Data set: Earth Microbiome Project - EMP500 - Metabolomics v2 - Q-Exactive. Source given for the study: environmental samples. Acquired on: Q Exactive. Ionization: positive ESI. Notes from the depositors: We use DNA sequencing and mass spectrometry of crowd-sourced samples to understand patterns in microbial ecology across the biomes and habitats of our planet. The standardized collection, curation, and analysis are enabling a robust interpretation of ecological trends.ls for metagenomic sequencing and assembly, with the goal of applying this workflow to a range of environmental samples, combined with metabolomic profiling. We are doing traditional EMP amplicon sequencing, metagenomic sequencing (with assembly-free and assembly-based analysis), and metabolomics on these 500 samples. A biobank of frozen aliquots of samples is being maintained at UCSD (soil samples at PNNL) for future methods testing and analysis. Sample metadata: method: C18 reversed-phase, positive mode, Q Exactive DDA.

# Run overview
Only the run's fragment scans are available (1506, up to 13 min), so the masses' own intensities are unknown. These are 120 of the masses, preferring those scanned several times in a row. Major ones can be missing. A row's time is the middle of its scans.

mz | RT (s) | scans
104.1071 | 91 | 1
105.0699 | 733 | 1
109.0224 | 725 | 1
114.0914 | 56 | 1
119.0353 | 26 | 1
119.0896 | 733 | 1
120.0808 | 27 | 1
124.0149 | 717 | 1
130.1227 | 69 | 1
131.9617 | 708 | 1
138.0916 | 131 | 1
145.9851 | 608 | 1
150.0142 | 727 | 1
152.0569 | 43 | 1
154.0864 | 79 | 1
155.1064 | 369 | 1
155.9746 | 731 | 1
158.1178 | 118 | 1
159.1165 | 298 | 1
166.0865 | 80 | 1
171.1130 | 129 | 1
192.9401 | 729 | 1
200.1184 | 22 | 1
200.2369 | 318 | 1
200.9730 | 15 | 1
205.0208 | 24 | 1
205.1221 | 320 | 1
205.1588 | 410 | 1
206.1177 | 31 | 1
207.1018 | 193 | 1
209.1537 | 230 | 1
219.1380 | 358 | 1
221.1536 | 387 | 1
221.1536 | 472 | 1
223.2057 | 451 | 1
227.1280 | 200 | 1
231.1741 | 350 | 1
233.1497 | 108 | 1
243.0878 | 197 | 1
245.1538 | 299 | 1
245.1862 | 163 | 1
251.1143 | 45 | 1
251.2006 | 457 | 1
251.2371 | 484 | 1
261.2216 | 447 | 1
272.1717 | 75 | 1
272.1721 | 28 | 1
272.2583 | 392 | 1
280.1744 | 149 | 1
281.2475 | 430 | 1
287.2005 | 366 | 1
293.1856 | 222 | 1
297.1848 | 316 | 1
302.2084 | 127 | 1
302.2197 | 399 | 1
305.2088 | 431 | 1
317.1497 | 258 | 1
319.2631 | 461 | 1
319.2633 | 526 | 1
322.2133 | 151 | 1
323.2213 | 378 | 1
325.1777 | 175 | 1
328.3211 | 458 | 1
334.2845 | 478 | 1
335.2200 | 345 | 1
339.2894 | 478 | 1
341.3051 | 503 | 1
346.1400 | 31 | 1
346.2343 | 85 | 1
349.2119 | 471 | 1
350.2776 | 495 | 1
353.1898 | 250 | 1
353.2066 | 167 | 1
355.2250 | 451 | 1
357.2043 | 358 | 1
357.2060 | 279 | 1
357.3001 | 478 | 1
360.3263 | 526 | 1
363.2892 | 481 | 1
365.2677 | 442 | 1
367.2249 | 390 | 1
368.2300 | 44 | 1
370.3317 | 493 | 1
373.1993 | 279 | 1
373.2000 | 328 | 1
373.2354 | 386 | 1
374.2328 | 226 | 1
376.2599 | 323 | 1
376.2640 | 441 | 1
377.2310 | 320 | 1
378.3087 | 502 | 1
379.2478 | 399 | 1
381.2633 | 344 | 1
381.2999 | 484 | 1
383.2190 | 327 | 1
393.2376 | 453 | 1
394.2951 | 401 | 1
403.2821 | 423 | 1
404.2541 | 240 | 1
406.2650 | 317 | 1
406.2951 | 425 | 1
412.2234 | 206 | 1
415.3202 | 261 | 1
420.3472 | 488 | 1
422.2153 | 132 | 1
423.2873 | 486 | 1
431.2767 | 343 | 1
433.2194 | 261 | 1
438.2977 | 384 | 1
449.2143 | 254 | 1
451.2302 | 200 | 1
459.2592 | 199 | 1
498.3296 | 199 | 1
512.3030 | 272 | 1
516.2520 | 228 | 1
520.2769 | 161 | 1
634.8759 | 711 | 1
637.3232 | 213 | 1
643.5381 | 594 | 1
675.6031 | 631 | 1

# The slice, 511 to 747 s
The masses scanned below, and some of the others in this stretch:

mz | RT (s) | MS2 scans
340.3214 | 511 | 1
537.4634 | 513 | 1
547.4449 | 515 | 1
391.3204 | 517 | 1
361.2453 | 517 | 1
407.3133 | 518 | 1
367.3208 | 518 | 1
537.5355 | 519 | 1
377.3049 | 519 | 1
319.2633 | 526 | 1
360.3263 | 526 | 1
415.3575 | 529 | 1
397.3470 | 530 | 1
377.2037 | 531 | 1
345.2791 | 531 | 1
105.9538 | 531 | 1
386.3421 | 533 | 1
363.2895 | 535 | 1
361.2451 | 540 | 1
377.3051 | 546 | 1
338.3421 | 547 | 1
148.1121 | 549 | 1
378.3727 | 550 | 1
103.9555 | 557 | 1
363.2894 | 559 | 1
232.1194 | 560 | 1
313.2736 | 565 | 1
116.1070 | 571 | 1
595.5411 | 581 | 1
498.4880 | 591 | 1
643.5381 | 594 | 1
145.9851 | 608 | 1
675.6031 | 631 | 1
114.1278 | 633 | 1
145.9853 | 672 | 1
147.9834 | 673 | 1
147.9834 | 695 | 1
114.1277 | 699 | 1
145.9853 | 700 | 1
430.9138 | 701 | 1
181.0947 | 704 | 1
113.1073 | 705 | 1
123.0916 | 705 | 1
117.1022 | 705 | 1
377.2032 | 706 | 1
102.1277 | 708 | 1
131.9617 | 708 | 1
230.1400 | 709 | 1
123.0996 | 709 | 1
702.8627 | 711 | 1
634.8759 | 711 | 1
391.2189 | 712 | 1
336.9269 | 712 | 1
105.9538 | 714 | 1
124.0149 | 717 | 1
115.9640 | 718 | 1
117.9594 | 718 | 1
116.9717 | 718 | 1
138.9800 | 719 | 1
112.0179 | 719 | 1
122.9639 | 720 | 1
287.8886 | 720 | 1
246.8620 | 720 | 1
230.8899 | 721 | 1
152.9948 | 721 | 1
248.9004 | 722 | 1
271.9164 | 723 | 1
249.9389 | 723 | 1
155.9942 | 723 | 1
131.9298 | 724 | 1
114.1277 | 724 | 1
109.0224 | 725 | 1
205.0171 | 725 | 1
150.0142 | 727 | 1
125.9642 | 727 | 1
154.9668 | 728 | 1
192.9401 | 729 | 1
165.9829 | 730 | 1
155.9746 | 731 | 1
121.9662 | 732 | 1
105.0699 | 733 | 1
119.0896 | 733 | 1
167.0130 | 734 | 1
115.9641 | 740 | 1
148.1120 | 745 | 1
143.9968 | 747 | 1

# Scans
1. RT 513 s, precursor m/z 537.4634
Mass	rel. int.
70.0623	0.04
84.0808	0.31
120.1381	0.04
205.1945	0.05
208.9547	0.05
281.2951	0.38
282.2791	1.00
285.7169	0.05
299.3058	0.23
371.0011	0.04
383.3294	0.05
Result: Best ion formula, uncertain: C32H61N2O4+. Estimated probability 0.58.
Fragment ions:
  299.3058 C18H39N2O+
  282.2791 C18H36NO+
  281.2951 C18H37N2+
  205.1945 C15H25+
  84.0808 C5H10N+

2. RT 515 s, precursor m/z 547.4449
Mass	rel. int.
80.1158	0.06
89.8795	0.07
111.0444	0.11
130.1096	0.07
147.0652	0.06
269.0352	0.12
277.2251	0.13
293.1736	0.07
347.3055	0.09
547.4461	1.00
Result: [M+Na]+ of C31H60N2O4; a weak lead is 6-(dodecanoylamino)-2-(tridecanoylamino)hexanoic acid, CCCCCCCCCCCCC(=O)NC(CCCCNC(=O)CCCCCCCCCCC)C(=O)O or something close to it. Another ion of the same compound would help confirm this. Estimated probability 0.51.
Fragment ions:
  547.4461 C31H60N2NaO4+ precursor
  347.3055 C22H39N2O+
  293.1736 C17H25O4+
  277.2251 C15H30N2NaO+
  147.0652 C6H11O4+
  111.0444 C6H7O2+

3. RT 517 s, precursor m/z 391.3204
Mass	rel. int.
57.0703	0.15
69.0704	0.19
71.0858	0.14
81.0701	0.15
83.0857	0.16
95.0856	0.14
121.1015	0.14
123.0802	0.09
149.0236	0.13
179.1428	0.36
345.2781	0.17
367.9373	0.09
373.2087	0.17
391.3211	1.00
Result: Best ion formula, uncertain: C25H43O3+. Estimated probability 0.79.
Fragment ions:
  391.3211 C25H43O3+ precursor
  345.2781 C23H37O2+
  179.1428 C12H19O+
  123.0802 C8H11O+
  95.0856 C7H11+
  83.0857 C6H11+
  81.0701 C6H9+
  71.0858 C5H11+
  69.0704 C5H9+
  57.0703 C4H9+

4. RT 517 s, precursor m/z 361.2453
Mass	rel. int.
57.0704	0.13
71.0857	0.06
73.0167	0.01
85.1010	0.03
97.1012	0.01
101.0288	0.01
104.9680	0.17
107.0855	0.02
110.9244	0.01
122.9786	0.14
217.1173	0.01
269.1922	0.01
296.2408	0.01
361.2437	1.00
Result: Low-mass fragments fit 107.0855 C8H11+, 97.1012 C7H13+, 85.1010 C6H13+, 71.0857 C5H11+, 57.0704 C4H9+.

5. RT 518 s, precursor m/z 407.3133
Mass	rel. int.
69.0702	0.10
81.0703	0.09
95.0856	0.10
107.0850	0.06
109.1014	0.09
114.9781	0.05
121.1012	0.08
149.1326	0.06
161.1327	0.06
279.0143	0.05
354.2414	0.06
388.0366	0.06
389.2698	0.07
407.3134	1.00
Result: Likely the lipid MG 20:1 (C23H44O4, [M+Na]+). Another ion of the same compound would help confirm this. Estimated probability 0.86.
Fragment ions:
  407.3134 C23H44NaO4+ precursor
  161.1327 C12H17+
  149.1326 C11H17+
  109.1014 C8H13+
  107.0850 C8H11+
  95.0856 C7H11+
  81.0703 C6H9+
  69.0702 C5H9+

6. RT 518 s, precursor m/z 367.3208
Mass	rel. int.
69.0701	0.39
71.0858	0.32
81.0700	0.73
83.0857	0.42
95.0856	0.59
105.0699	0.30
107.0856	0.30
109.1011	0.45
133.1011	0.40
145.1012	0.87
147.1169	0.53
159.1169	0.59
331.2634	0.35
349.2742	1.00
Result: Composition C23H43O3+; not identified further. Estimated probability 0.98. Class: Glycerolipids. A better scan would help confirm this.
Fragment ions:
  159.1169 C12H15+
  147.1169 C11H15+
  145.1012 C11H13+
  109.1011 C8H13+
  107.0856 C8H11+
  105.0699 C8H9+
  95.0856 C7H11+
  83.0857 C6H11+
  81.0700 C6H9+
  71.0858 C5H11+
  69.0701 C5H9+

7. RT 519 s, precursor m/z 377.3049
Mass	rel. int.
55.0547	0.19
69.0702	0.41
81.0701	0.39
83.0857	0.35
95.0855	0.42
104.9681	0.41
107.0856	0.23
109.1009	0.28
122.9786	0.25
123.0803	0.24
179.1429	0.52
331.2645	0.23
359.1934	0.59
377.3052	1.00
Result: Best ion formula, uncertain: C24H41O3+. Estimated probability 0.54.
Fragment ions:
  377.3052 C24H41O3+ precursor
  331.2645 C22H35O2+
  179.1429 C12H19O+
  123.0803 C8H11O+
  109.1009 C8H13+
  107.0856 C8H11+
  95.0855 C7H11+
  83.0857 C6H11+
  81.0701 C6H9+
  69.0702 C5H9+
  55.0547 C4H7+

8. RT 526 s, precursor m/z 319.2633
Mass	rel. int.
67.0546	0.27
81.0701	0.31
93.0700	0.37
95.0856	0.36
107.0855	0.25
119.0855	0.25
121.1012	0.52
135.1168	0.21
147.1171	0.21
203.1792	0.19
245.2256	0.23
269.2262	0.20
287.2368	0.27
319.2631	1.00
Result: A weak lead: FA 20:3;O methyl ester, C21H36O3, [M+H-H2O]+. Estimated probability 0.74.
Fragment ions:
  319.2631 C21H35O2+ precursor
  287.2368 C20H31O+
  269.2262 C20H29+
  245.2256 C18H29+
  203.1792 C15H23+
  147.1171 C11H15+
  135.1168 C10H15+
  119.0855 C9H11+
  107.0855 C8H11+
  95.0856 C7H11+
  93.0700 C7H9+
  81.0701 C6H9+
  67.0546 C5H7+

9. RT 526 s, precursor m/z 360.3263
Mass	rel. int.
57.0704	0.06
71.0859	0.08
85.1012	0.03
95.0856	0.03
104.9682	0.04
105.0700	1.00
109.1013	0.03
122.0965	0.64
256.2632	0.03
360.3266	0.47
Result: Ion C24H42NO+, likely [M+H]+ of C24H41NO; structure open. Estimated probability 0.98. Class: Fatty Acyls.
Fragment ions:
  360.3266 C24H42NO+ precursor
  122.0965 C8H12N+
  105.0700 C8H9+
  71.0859 C5H11+
  57.0704 C4H9+

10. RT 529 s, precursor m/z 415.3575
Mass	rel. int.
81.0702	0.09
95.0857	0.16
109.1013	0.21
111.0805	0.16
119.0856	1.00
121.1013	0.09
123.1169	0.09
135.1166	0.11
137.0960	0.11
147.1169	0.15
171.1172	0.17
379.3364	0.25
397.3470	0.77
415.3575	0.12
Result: Ion C28H47O2+, likely [M+H]+ of C28H46O2; structure open. Estimated probability 0.87. Class: Steroids and steroid derivatives.
Fragment ions:
  415.3575 C28H47O2+ precursor
  397.3470 C28H45O+
  379.3364 C28H43+
  171.1172 C13H15+
  147.1169 C11H15+
  137.0960 C9H13O+
  135.1166 C10H15+
  123.1169 C9H15+
  119.0856 C9H11+
  111.0805 C7H11O+
  109.1013 C8H13+
  95.0857 C7H11+
  81.0702 C6H9+

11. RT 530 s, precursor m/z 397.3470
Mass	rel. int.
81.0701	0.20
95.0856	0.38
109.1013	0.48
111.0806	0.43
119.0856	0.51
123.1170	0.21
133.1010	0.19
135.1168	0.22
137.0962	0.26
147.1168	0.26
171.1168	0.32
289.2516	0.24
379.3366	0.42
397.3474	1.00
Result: Appears at about the same time as scan 10, and together they fit one molecule, C28H46O2, as [M+H]+ there and [M+H-H2O]+ here. So this ion is probably C28H45O+.
Fragment ions:
  397.3474 C28H45O+ precursor
  379.3366 C28H43+
  289.2516 C20H33O+
  171.1168 C13H15+
  147.1168 C11H15+
  137.0962 C9H13O+
  135.1168 C10H15+
  123.1170 C9H15+
  119.0856 C9H11+
  111.0806 C7H11O+
  109.1013 C8H13+
  95.0856 C7H11+
  81.0701 C6H9+

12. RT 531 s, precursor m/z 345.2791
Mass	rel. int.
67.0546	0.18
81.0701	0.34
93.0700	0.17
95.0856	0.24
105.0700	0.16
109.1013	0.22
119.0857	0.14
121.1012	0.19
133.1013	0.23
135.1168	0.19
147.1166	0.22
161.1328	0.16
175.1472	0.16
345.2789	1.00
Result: Composition C23H37O2+; not identified further. Estimated probability 0.98.
Fragment ions:
  345.2789 C23H37O2+ precursor
  175.1472 C13H19+
  161.1328 C12H17+
  147.1166 C11H15+
  135.1168 C10H15+
  119.0857 C9H11+
  109.1013 C8H13+
  105.0700 C8H9+
  95.0856 C7H11+
  93.0700 C7H9+
  81.0701 C6H9+
  67.0546 C5H7+

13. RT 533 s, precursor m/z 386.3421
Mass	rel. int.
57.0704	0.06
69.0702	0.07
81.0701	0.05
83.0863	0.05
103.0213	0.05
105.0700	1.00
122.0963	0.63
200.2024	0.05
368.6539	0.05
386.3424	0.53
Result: A weak lead: FA 18:1 amide of phenethylamine, C26H43NO, [M+H]+. Estimated probability 0.53.
Fragment ions:
  386.3424 C26H44NO+ precursor
  122.0963 C8H12N+
  105.0700 C8H9+
  83.0863 C6H11+
  81.0701 C6H9+
  69.0702 C5H9+
  57.0704 C4H9+

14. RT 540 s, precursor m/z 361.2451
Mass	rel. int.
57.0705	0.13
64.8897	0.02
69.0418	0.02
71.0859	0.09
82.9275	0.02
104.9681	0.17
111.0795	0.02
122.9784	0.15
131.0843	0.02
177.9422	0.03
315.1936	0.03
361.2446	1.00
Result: Low-mass fragments fit 71.0859 C5H11+, 57.0705 C4H9+.

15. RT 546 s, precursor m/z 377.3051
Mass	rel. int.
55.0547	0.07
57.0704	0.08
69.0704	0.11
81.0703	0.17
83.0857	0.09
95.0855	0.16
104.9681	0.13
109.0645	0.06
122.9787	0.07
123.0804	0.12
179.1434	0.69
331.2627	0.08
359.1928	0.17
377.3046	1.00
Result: Best ion formula, uncertain: C24H41O3+. Another ion of the same compound would help confirm this. Estimated probability 0.85.
Fragment ions:
  377.3046 C24H41O3+ precursor
  331.2627 C22H35O2+
  179.1434 C12H19O+
  123.0804 C8H11O+
  109.0645 C7H9O+
  95.0855 C7H11+
  83.0857 C6H11+
  81.0703 C6H9+
  69.0704 C5H9+
  57.0704 C4H9+
  55.0547 C4H7+

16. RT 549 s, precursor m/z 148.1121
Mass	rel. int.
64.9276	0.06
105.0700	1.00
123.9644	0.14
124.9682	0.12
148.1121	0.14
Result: Composition C10H14N+; not identified further. Estimated probability 0.99.
Fragment ions:
  148.1121 C10H14N+ precursor
  105.0700 C8H9+

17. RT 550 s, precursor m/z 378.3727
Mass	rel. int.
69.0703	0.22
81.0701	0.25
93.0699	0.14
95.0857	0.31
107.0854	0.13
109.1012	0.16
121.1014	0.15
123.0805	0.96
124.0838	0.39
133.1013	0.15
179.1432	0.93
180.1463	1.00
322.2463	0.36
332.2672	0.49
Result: Best ion formula, uncertain: C25H48NO+. Estimated probability 0.64.
Fragment ions:
  179.1432 C12H19O+
  123.0805 C8H11O+
  109.1012 C8H13+
  107.0854 C8H11+
  95.0857 C7H11+
  93.0699 C7H9+
  81.0701 C6H9+
  69.0703 C5H9+

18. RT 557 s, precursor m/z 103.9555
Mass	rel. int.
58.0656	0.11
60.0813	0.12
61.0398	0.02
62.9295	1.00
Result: Unknown.

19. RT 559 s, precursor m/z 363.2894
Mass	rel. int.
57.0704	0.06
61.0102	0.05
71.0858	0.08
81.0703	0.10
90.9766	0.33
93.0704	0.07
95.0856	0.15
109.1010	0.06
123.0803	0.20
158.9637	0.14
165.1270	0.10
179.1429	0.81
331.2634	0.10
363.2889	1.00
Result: [M+H]+ of C23H38O3; a weak lead is methyl 11-(3,4-dimethyl-5-pentylfuran-2-yl)undec-10-enoate, CCCCCc1oc(C=CCCCCCCCCC(=O)OC)c(C)c1C or something close to it. Estimated probability 0.50.
Fragment ions:
  363.2889 C23H39O3+ precursor
  331.2634 C22H35O2+
  179.1429 C12H19O+
  165.1270 C11H17O+
  123.0803 C8H11O+
  109.1010 C8H13+
  95.0856 C7H11+
  93.0704 C7H9+
  81.0703 C6H9+
  71.0858 C5H11+
  57.0704 C4H9+

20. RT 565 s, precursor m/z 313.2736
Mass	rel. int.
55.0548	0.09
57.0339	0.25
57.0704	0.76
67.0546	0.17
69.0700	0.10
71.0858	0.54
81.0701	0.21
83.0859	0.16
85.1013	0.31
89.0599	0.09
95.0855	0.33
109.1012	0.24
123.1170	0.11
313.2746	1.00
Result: Composition C19H37O3+; not identified further. Estimated probability 1.00. Class: Glycerolipids.
Fragment ions:
  313.2746 C19H37O3+ precursor
  123.1170 C9H15+
  109.1012 C8H13+
  95.0855 C7H11+
  85.1013 C6H13+
  83.0859 C6H11+
  81.0701 C6H9+
  71.0858 C5H11+
  69.0700 C5H9+
  67.0546 C5H7+
  57.0704 C4H9+
  57.0339 C3H5O+
  55.0548 C4H7+

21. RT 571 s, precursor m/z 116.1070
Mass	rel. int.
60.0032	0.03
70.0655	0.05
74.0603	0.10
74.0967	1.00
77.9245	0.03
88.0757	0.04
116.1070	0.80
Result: Composition C6H14NO+; not identified further. Estimated probability 1.00.
Fragment ions:
  116.1070 C6H14NO+ precursor
  88.0757 C4H10NO+
  74.0967 C4H12N+
  74.0603 C3H8NO+
  70.0655 C4H8N+

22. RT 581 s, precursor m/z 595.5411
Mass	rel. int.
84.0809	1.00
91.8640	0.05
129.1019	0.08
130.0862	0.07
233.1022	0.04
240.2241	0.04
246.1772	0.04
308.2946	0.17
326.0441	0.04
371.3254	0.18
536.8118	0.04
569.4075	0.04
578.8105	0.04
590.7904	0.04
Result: Ion C36H71N2O4+, likely [M+H]+ of C36H70N2O4; structure open. Estimated probability 0.98. Class: Carboxylic acids and derivatives.
Fragment ions:
  371.3254 C21H43N2O3+
  308.2946 C20H38NO+
  130.0862 C6H12NO2+
  129.1019 C6H13N2O+
  84.0809 C5H10N+
Possible structures for C36H70N2O4 [M+H]+ (probability):
  CCCCCCCCCCCCCCC(=O)NCCCCC(NC(=O)CCCCCCCCCCCCCC)C(=O)O (in silico): 0.13
  2-(hexadecanoylamino)-6-(tetradecanoylamino)hexanoic acid, CCCCCCCCCCCCCCCC(=O)NC(CCCCNC(=O)CCCCCCCCCCCCC)C(=O)O: 0.07
  6-(dodecanoylamino)-2-(octadecanoylamino)hexanoic acid, CCCCCCCCCCCCCCCCCC(=O)NC(CCCCNC(=O)CCCCCCCCCCC)C(=O)O: 0.03
  not listed: 0.77

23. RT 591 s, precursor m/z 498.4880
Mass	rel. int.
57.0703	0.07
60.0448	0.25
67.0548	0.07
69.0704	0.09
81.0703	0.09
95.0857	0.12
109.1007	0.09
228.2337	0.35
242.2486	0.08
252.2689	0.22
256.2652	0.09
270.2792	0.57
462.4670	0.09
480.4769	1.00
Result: Ion C31H64NO3+, likely [M+H]+ of C31H63NO3; structure open. Estimated probability 0.97. Class: Sphingolipids.
Fragment ions:
  480.4769 C31H62NO2+
  462.4670 C31H60NO+
  270.2792 C17H36NO+
  252.2689 C17H34N+
  242.2486 C15H32NO+
  109.1007 C8H13+
  95.0857 C7H11+
  81.0703 C6H9+
  69.0704 C5H9+
  67.0548 C5H7+
  60.0448 C2H6NO+
  57.0703 C4H9+

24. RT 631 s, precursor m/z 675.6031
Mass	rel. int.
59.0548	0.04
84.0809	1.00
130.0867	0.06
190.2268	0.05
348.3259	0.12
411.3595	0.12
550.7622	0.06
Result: Tentative formulas, best first: C42H79N2O4+, score 0.73. The first would be C42H78N2O4 as [M+H]+. Under C42H79N2O4+: assigned product ions: 411.3595 C24H47N2O3+, 348.3259 C23H42NO+, 130.0867 C6H12NO2+, 84.0809 C5H10N+.

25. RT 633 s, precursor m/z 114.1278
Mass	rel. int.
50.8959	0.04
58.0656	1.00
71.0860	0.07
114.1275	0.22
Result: Ion C7H16N+, likely [M+H]+ of C7H15N; structure open. Estimated probability 0.84.
Fragment ions:
  114.1275 C7H16N+ precursor
  71.0860 C5H11+
  58.0656 C3H8N+
Possible structures (probability):
  mepiquat, C[N+]1(C)CCCCC1 as [M]+: 0.07
  1,1,2,2-tetramethylazetidin-1-ium, CC1(C)CC[N+]1(C)C as [M]+: 0.06
  N,3-dimethylpent-4-en-2-amine, C=CC(C)C(C)NC as [M+H]+: 0.03
  not listed: 0.84

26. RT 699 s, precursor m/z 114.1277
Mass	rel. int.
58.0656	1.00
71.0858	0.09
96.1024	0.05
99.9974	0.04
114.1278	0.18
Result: Ion C7H16N+, likely [M+H]+ of C7H15N; structure open. Estimated probability 0.88.
Fragment ions:
  114.1278 C7H16N+ precursor
  71.0858 C5H11+
  58.0656 C3H8N+

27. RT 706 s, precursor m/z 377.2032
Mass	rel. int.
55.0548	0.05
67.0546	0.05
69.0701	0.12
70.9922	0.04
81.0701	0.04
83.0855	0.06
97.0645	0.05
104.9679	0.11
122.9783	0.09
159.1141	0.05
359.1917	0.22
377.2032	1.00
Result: Precursor loses H2O to 359.1917. Low-mass fragments fit 83.0855 C6H11+, 81.0701 C6H9+, 69.0701 C5H9+, 67.0546 C5H7+, 55.0548 C4H7+.

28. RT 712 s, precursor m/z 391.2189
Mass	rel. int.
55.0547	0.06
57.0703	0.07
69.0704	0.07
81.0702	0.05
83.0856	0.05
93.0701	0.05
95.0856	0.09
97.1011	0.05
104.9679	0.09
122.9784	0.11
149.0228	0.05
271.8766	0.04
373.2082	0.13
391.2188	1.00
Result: Precursor loses H2O to 373.2082. Low-mass fragments fit 97.1011 C7H13+, 95.0856 C7H11+, 93.0701 C7H9+, 83.0856 C6H11+, 81.0702 C6H9+, 69.0704 C5H9+, 57.0703 C4H9+, 55.0547 C4H7+.

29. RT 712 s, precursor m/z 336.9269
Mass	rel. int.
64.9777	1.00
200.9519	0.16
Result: Reads as inorganic or metal-containing ion. Estimated probability 0.65.

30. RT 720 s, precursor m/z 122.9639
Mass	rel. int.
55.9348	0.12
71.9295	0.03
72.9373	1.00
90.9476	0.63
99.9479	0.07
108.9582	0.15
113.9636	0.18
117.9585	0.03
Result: Reads as inorganic or metal-containing ion. Estimated probability 0.80.

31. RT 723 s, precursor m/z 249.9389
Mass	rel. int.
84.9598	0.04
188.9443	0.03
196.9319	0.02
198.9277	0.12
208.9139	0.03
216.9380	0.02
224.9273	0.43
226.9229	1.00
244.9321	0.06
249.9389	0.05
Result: Reads as inorganic or metal-containing ion. Estimated probability 0.80.

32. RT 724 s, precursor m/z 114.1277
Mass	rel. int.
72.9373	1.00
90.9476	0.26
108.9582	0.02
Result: Best ion formula, uncertain: C7H16N+. Much of the strong signal is not assigned to this ion.

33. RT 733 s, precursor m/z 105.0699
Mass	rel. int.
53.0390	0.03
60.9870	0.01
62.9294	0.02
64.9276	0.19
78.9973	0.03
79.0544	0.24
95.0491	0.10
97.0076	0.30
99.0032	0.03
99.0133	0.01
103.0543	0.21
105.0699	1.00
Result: Composition C8H9+; not identified further. A better scan would help confirm this.

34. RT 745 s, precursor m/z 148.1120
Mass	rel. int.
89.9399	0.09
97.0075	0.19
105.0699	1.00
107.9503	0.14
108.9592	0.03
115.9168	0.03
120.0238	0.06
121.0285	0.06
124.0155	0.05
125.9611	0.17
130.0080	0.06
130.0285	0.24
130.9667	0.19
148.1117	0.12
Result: Best ion formula, uncertain: C10H14N+. Estimated probability 0.67.
Fragment ions:
  148.1117 C10H14N+ precursor
  105.0699 C8H9+

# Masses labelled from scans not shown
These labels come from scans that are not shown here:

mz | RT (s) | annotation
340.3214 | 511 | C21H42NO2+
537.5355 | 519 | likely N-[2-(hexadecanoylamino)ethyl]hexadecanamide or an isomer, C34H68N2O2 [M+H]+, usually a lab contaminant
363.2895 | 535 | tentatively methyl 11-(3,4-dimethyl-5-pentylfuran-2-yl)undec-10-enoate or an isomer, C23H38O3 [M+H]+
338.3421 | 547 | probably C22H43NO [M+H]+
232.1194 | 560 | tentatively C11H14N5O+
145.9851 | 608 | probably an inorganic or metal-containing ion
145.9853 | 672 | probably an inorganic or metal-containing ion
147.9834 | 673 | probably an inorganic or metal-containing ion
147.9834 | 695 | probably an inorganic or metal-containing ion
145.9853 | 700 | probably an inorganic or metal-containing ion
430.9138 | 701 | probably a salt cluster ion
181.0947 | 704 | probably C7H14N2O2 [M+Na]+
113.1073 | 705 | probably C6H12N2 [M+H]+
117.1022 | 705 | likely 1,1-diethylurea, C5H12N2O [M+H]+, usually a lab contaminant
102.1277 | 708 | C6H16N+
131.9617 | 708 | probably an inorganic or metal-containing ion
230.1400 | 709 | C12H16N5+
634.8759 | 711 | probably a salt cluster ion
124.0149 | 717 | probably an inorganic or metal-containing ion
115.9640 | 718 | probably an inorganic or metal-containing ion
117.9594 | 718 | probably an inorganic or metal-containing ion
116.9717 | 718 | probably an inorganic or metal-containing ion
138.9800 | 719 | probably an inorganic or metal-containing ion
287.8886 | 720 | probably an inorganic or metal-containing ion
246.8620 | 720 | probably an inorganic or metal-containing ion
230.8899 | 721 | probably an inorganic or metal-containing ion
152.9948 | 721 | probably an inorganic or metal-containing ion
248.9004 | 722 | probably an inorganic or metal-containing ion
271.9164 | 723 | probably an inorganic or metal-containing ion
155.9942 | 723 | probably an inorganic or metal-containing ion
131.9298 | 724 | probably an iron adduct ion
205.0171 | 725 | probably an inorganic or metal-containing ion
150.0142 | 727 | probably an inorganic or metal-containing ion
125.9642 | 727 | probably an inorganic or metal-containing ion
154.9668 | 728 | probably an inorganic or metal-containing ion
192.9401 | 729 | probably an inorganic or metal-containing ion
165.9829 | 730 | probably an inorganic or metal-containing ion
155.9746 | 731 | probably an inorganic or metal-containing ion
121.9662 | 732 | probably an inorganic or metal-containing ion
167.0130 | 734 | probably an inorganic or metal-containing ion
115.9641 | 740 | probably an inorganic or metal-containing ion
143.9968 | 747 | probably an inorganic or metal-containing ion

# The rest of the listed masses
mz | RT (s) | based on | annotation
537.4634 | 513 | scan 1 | tentatively C32H61N2O4+
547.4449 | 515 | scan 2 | tentatively 6-(dodecanoylamino)-2-(tridecanoylamino)hexanoic acid or an isomer, C31H60N2O4 [M+Na]+
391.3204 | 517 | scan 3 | tentatively C25H43O3+
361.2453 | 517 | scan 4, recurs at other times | unassigned (perhaps background, or a peak's tail)
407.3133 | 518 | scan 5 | likely MG 20:1, C23H44O4 [M+Na]+
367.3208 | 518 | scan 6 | probably C23H43O3+
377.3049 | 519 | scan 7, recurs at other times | tentatively C24H41O3+ (perhaps background, or a peak's tail)
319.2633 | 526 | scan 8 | tentatively FA 20:3;O methyl ester, C21H36O3 [M+H-H2O]+
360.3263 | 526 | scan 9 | probably C24H41NO [M+H]+
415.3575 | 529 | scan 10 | probably C28H46O2 [M+H]+
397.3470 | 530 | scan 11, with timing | probably [M+H-H2O]+ of the molecule that gives 415.3575 (C28H46O2)
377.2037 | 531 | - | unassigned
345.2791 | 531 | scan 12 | C23H37O2+
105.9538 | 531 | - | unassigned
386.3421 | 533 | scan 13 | tentatively FA 18:1 amide of phenethylamine, C26H43NO [M+H]+
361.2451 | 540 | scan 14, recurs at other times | unassigned (perhaps background, or a peak's tail)
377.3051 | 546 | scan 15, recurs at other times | tentatively C24H41O3+ (perhaps background, or a peak's tail)
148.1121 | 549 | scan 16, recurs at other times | C10H14N+ (perhaps background, or a peak's tail)
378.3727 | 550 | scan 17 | tentatively C25H48NO+
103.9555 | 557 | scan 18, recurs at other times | unassigned (perhaps background, or a peak's tail)
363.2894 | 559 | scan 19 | tentatively methyl 11-(3,4-dimethyl-5-pentylfuran-2-yl)undec-10-enoate or an isomer, C23H38O3 [M+H]+
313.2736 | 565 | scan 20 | C19H37O3+
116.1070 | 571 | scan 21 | C6H14NO+
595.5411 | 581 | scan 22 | probably C36H70N2O4 [M+H]+
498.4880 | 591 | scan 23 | probably C31H63NO3 [M+H]+
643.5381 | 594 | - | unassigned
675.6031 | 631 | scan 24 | unassigned
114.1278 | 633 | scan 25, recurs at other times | probably C7H15N [M+H]+ (perhaps background, or a peak's tail)
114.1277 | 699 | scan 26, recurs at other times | probably C7H15N [M+H]+ (perhaps background, or a peak's tail)
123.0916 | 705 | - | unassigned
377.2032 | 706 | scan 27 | unassigned
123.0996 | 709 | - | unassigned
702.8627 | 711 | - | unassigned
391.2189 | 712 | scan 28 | unassigned
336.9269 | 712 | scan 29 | probably an inorganic or metal-containing ion
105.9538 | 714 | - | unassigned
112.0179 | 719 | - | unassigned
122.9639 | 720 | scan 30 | probably an inorganic or metal-containing ion
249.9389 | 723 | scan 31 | probably an inorganic or metal-containing ion
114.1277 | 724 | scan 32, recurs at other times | tentatively C7H16N+ (the spectrum may be mixed) (perhaps background, or a peak's tail)
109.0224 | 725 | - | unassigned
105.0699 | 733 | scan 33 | probably C8H9+
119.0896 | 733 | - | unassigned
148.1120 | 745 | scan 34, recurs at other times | tentatively C10H14N+ (perhaps background, or a peak's tail)

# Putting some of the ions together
- At 529 s, 2 masses probably come from one molecule, C28H46O2: 415.3575 [M+H]+ and 397.3470 [M+H-H2O]+.